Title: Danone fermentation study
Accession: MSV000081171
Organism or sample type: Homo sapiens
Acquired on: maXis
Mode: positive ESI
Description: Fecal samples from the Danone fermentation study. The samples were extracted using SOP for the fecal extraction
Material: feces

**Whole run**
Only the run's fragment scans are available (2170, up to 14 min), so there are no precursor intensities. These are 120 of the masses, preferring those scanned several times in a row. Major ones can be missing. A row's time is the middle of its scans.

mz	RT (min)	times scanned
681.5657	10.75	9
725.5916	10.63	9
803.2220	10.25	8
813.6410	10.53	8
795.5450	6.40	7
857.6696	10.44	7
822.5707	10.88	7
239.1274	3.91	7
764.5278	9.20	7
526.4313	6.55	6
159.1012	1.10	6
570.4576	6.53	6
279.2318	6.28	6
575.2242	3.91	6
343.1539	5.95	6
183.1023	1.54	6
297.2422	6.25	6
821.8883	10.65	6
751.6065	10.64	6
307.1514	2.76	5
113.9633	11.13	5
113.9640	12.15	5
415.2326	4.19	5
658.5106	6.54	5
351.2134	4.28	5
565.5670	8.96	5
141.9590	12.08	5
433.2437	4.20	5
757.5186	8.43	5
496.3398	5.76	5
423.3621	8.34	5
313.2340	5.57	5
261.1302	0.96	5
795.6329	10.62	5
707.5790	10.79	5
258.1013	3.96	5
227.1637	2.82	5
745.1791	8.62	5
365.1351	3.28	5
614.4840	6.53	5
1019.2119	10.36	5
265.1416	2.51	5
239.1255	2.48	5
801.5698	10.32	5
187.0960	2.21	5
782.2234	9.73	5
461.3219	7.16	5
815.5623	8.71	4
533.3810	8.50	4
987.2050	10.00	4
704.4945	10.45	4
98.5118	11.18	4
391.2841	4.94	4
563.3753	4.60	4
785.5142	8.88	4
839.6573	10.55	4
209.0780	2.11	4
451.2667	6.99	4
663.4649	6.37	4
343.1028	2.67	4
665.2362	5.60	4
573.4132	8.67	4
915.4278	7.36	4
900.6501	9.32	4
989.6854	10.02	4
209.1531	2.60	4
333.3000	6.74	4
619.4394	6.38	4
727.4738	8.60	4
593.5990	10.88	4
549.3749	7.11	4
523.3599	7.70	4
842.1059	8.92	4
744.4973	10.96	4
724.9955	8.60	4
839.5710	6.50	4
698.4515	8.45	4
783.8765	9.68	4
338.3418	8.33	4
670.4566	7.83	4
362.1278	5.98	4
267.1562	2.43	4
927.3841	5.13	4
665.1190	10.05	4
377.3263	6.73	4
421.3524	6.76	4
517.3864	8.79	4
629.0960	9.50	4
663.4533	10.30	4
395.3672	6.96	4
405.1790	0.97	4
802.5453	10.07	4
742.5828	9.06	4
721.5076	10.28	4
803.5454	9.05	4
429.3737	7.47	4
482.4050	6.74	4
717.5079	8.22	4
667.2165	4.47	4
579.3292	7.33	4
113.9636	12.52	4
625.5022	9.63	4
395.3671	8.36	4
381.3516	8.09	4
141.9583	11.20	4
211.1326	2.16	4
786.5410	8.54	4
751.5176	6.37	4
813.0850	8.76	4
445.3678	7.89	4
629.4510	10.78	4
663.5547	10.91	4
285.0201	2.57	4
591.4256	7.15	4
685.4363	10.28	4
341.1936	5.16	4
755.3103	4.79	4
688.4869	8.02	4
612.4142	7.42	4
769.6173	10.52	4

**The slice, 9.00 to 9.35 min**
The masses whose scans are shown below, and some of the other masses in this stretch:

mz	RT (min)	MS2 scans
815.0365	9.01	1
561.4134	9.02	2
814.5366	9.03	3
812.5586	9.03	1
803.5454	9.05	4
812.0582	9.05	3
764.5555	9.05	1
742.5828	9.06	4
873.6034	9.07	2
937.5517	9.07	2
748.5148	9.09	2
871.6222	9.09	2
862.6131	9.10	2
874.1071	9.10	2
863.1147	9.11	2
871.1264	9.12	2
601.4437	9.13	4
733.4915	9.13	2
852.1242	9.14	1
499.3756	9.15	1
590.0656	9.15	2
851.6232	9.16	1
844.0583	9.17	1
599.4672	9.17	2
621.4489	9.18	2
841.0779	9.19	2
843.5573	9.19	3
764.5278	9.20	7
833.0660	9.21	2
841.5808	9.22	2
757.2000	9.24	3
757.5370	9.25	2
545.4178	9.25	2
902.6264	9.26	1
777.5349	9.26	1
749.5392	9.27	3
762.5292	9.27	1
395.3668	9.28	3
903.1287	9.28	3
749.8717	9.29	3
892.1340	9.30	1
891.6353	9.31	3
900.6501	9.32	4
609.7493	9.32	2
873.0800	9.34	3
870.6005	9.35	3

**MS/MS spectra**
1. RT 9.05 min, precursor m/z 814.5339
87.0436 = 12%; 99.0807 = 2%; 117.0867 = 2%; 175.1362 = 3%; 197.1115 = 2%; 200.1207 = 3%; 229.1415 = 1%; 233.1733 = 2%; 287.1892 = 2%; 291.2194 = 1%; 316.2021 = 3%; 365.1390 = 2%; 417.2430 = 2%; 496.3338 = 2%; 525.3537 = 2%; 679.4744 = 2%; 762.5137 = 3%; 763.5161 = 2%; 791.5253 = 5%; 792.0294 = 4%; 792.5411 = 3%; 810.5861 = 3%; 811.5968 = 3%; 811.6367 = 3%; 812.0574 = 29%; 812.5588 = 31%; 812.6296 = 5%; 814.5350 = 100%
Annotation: Low-mass fragments fit 99.0807 C6H11O+, 87.0436 C4H7O2+. No confident formula. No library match.

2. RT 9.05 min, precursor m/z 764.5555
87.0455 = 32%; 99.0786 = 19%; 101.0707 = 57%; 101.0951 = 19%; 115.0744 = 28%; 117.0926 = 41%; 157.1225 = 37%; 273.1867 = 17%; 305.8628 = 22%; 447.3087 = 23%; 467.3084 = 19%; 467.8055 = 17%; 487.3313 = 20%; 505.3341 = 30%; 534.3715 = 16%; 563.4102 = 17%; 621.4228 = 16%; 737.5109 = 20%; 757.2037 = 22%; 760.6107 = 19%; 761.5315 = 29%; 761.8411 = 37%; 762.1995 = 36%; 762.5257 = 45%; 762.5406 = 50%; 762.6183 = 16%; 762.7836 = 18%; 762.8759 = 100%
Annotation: Tentative composition C42H80NNaO7P+. This ion alone may not settle the call.

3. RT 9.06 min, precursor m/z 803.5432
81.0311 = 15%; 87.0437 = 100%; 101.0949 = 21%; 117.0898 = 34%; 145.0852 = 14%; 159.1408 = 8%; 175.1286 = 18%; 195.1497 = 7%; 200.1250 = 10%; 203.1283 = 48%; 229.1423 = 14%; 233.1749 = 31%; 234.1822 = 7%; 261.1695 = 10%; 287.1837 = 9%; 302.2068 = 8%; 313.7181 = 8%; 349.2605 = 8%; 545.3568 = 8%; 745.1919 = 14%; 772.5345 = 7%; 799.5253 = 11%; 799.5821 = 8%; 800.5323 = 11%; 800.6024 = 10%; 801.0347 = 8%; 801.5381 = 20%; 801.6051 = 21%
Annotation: Tentative composition C48H76NaO8+. This scan alone may not settle the call.
Peaks:
  545.3568 C34H50NaO4+
  261.1695 C13H25O5+
  233.1749 C12H25O4+
  229.1423 C12H21O4+
  203.1283 C10H19O4+
  145.0852 C7H13O3+
  87.0437 C4H7O2+
  81.0311 C3H6NaO+

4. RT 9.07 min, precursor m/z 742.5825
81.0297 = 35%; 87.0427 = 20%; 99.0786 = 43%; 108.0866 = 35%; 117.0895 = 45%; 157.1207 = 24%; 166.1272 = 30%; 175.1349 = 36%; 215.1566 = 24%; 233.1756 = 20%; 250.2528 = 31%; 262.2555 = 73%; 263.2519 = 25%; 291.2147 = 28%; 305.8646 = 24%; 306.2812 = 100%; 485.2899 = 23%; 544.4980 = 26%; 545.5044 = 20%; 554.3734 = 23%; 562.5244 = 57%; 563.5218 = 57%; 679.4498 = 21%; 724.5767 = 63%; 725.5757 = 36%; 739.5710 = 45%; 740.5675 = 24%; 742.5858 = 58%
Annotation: Composition C42H80NO9+; not identified further. This scan alone may not settle the call.

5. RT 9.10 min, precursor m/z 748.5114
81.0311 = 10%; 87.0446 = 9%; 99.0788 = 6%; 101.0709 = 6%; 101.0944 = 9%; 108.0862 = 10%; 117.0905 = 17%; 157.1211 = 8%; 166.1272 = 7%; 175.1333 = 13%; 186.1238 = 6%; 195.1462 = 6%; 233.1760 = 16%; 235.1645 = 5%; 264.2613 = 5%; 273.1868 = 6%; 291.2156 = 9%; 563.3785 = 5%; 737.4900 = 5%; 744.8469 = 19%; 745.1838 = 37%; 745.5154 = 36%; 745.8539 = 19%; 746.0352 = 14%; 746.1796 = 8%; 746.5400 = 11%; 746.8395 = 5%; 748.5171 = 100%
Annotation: Low-mass fragments fit 101.0709 C4H9N2O+, 87.0446 C4H7O2+. No confident formula. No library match.

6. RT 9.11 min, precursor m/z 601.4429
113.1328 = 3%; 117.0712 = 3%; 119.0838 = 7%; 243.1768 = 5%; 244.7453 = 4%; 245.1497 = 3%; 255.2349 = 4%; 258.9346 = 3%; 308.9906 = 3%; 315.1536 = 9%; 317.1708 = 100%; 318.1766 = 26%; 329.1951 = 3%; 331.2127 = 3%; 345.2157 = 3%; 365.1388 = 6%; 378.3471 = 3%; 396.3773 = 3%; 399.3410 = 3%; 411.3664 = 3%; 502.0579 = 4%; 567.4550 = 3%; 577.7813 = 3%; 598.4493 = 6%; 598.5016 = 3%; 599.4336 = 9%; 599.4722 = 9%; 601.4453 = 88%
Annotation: Tentative composition C37H61O6+. This scan alone may not settle the call. Much of the strong signal is not assigned to this ion.

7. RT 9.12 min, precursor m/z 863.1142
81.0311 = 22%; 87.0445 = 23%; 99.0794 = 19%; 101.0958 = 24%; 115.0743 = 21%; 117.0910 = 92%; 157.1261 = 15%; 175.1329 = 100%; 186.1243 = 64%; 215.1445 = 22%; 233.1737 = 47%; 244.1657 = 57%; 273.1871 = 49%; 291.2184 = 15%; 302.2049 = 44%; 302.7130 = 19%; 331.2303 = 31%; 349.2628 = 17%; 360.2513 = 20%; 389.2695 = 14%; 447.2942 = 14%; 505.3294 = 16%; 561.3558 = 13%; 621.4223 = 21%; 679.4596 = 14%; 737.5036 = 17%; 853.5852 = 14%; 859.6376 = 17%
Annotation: Low-mass fragments fit 117.0910 C6H13O2+, 87.0445 C4H7O2+. No confident formula. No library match.

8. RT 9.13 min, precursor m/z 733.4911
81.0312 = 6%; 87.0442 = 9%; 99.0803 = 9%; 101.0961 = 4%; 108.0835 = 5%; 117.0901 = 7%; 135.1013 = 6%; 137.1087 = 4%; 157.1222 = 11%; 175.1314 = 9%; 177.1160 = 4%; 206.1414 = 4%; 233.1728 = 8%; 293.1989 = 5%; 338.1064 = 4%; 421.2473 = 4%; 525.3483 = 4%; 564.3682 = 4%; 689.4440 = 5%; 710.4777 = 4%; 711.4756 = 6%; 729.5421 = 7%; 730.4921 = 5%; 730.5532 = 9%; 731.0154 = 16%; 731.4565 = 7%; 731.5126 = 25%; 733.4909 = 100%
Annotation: Low-mass fragments fit 157.1222 C9H17O2+, 135.1013 C6H15O3+, 101.0961 C6H13O+, 87.0442 C4H7O2+. No confident formula. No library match.

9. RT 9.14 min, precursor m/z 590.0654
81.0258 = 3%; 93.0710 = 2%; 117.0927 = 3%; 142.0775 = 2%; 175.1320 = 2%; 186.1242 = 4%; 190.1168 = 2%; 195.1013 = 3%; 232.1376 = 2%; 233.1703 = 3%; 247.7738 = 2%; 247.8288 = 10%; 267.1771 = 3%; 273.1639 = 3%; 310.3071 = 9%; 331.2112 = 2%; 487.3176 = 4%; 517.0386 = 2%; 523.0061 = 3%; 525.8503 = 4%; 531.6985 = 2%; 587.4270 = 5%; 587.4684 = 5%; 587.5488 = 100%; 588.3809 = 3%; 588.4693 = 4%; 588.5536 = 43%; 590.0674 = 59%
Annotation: Reads as inorganic or metal-containing ion. This scan alone may not settle the call.

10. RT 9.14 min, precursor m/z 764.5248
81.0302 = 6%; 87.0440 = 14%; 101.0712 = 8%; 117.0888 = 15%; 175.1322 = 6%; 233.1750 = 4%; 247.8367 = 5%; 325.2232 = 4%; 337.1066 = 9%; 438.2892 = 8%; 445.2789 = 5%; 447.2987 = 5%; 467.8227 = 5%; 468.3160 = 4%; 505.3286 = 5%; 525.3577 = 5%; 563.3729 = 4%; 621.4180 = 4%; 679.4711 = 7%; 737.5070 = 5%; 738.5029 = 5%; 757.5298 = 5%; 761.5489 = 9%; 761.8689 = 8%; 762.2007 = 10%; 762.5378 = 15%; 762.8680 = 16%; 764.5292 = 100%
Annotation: Low-mass fragments fit 101.0712 C4H9N2O+, 87.0440 C4H7O2+. No confident formula. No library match.

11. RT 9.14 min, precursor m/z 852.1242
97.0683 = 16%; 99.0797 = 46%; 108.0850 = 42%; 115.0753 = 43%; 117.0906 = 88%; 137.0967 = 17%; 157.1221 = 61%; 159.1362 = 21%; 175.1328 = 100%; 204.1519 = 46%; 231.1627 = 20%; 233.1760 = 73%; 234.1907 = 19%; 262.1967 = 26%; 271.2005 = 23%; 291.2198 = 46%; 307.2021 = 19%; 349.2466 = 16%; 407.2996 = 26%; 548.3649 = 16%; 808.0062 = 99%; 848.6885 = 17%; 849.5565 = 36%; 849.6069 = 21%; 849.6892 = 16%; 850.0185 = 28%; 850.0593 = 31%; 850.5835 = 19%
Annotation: Low-mass fragments fit 137.0967 C9H13O+, 115.0753 C6H11O2+. No confident formula. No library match.

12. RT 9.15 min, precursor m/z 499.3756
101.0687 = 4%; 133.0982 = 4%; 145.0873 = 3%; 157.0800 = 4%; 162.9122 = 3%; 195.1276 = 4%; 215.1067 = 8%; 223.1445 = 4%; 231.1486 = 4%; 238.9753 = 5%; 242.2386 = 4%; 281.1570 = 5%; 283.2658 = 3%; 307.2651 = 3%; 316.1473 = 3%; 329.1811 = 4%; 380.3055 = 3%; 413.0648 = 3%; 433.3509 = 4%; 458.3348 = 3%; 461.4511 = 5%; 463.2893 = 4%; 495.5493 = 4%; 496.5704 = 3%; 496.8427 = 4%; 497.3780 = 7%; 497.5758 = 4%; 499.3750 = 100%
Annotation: Tentative composition C30H52NaO4+. This scan alone may not settle the call.

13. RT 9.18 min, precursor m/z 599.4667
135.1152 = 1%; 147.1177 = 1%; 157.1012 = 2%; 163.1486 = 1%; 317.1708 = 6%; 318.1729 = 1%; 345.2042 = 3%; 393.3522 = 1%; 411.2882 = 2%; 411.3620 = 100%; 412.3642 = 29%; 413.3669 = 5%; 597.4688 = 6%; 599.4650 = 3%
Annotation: Ion C38H63O5+, likely [M+H]+ of C38H62O5; structure open.
Possible structures for C38H62O5 [M+H]+ (probability):
  CCC(CCC(C)C1CCC2C3C(=O)C=C4CC(OC(=O)CCCCCCCC(=O)O)CCC4(C)C3CCC12C)C(C)C (in silico) 15%
  not listed 85%
Peaks:
  599.4650 C38H63O5+ precursor
  411.3620 C29H47O+

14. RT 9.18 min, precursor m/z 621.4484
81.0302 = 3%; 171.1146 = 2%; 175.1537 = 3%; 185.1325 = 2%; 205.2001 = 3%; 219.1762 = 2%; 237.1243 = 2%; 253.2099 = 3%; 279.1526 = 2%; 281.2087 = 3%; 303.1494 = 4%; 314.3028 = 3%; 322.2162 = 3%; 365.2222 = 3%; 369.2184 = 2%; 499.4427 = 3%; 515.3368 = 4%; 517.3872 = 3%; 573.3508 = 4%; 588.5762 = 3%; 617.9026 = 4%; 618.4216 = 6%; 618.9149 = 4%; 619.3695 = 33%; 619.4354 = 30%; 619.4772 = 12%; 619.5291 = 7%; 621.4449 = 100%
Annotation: Appears at about the same time as scan 13, and the two masses fit one molecule, C38H62O5, as [M+H]+ there and [M+Na]+ here. The ion is then C38H62NaO5+.

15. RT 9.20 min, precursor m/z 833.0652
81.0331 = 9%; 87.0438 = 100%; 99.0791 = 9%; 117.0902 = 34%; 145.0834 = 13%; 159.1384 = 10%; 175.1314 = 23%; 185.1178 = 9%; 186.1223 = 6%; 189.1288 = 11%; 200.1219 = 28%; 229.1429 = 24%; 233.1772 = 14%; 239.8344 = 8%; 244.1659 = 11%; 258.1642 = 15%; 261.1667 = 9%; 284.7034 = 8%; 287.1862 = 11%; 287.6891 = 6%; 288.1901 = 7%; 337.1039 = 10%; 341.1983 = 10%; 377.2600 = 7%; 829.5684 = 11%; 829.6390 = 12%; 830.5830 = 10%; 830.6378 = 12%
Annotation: Low-mass fragments fit 159.1384 C9H19O2+, 87.0438 C4H7O2+. No confident formula. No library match.

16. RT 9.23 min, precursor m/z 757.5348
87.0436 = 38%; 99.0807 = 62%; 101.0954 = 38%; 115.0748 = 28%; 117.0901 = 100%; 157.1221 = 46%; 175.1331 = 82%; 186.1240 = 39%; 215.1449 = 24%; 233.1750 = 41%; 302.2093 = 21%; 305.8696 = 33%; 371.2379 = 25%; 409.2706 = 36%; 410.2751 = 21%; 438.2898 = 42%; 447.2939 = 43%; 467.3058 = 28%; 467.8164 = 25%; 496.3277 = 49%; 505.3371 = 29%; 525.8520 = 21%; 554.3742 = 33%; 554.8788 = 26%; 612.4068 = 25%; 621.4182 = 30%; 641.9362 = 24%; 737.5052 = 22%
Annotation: Low-mass fragments fit 99.0807 C6H11O+, 87.0436 C4H7O2+. No confident formula. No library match.

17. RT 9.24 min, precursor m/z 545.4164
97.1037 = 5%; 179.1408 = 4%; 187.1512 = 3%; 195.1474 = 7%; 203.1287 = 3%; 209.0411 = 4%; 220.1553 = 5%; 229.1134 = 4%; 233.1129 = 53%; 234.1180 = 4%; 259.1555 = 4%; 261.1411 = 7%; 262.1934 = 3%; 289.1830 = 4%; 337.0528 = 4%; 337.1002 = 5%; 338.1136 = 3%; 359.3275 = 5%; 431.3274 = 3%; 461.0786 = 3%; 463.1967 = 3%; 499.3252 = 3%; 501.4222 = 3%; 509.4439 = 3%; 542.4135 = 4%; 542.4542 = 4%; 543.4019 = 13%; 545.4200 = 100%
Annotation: Tentative composition C34H57O5+. This scan alone may not settle the call.

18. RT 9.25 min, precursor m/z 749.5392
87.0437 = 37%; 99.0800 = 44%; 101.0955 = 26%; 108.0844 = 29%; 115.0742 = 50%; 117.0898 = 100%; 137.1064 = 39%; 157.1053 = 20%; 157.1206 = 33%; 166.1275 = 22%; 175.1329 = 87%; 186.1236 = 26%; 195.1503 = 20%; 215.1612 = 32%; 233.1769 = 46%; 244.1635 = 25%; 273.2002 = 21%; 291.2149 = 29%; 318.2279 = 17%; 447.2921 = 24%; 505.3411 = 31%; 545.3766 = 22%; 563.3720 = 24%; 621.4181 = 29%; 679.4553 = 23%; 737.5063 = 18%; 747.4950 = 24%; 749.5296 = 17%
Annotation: Low-mass fragments fit 137.1064 C8H13N2+, 87.0437 C4H7O2+. No confident formula. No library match.

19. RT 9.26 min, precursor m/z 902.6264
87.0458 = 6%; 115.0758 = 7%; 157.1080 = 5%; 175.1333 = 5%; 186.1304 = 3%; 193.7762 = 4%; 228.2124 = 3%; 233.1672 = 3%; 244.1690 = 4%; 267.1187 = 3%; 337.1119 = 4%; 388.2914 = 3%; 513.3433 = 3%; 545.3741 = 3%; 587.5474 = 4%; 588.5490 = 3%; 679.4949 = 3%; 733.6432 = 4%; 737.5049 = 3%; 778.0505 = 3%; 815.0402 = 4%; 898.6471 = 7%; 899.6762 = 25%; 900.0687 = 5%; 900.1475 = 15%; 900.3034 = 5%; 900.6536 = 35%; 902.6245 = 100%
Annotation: Low-mass fragments fit 157.1080 C6H13N4O+, 115.0758 C6H11O2+. No confident formula. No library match.

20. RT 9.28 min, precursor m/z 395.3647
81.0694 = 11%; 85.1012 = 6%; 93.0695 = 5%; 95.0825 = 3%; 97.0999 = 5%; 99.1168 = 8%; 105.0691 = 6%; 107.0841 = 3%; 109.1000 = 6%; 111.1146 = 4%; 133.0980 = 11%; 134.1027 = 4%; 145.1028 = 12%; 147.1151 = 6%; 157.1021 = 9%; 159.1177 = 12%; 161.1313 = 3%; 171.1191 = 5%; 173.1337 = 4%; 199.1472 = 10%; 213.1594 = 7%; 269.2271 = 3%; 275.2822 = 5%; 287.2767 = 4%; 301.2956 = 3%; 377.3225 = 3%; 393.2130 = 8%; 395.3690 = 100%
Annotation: Tentative composition C29H47+. This scan alone may not settle the call.

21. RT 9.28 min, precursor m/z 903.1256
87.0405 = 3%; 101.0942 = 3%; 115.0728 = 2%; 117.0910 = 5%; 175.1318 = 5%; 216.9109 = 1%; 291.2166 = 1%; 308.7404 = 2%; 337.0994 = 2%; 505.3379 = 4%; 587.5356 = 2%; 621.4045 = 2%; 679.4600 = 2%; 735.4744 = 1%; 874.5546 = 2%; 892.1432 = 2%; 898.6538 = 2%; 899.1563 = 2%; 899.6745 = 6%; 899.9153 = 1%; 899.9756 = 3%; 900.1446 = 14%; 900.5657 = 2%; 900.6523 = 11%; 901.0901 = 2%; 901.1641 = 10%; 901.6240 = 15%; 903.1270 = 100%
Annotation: Low-mass fragments fit 117.0910 C6H13O2+. No confident formula. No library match.

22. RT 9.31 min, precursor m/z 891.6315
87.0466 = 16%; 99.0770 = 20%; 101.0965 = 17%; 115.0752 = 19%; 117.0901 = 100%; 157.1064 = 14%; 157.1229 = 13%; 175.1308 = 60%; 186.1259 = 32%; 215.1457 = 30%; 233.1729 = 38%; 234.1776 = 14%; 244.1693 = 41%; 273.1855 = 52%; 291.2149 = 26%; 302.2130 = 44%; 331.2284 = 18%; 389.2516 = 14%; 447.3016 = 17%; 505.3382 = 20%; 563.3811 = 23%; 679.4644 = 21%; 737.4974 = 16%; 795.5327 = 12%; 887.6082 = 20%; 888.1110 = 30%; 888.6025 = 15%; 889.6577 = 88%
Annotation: Low-mass fragments fit 157.1229 C9H17O2+, 101.0965 C6H13O+. No confident formula. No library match.

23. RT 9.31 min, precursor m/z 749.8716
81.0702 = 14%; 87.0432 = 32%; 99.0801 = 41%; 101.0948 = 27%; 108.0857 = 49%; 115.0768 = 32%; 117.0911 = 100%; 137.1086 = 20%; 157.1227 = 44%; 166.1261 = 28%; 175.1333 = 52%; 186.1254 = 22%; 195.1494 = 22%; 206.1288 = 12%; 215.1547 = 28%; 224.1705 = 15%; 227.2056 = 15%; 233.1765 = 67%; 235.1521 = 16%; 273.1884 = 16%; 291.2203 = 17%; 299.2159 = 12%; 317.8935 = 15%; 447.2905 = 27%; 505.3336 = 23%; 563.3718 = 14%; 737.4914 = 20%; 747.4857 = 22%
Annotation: Low-mass fragments fit 157.1227 C9H17O2+, 117.0911 C6H13O2+, 87.0432 C4H7O2+, 81.0702 C6H9+. No confident formula. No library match.

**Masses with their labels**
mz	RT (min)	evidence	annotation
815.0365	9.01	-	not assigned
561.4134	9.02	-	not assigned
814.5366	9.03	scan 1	not assigned
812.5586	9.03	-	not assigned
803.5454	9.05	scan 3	tentatively C48H76NaO8+
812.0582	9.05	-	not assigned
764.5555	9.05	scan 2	tentatively C42H80NNaO7P+
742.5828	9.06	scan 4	probably C42H80NO9+
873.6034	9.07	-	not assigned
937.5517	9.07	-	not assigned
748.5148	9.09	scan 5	not assigned
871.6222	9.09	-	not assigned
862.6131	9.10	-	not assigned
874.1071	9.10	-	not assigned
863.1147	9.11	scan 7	not assigned
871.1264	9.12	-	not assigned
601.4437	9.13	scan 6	tentatively C37H61O6+ (the spectrum may be mixed)
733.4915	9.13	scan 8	not assigned
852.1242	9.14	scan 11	not assigned
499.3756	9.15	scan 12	tentatively C30H52NaO4+
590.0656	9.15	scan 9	probably an inorganic or metal-containing ion
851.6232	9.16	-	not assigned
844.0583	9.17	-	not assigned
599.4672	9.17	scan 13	probably C38H62O5 [M+H]+
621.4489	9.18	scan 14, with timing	probably [M+Na]+ of the molecule that gives 599.4672 (C38H62O5)
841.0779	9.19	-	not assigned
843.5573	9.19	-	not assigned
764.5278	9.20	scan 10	not assigned
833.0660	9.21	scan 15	not assigned
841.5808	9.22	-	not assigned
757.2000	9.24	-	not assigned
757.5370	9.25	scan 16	not assigned
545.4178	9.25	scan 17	tentatively C34H57O5+
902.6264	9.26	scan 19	not assigned
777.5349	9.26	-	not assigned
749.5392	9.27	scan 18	not assigned
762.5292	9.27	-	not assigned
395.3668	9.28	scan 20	tentatively C29H47+
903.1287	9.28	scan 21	not assigned
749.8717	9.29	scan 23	not assigned
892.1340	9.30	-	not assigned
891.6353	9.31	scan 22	not assigned
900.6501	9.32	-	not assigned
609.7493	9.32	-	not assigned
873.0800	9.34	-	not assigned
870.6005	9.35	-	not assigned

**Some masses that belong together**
- At 9.17 min, 2 masses probably come from one molecule, C38H62O5: 599.4672 [M+H]+ and 621.4489 [M+Na]+.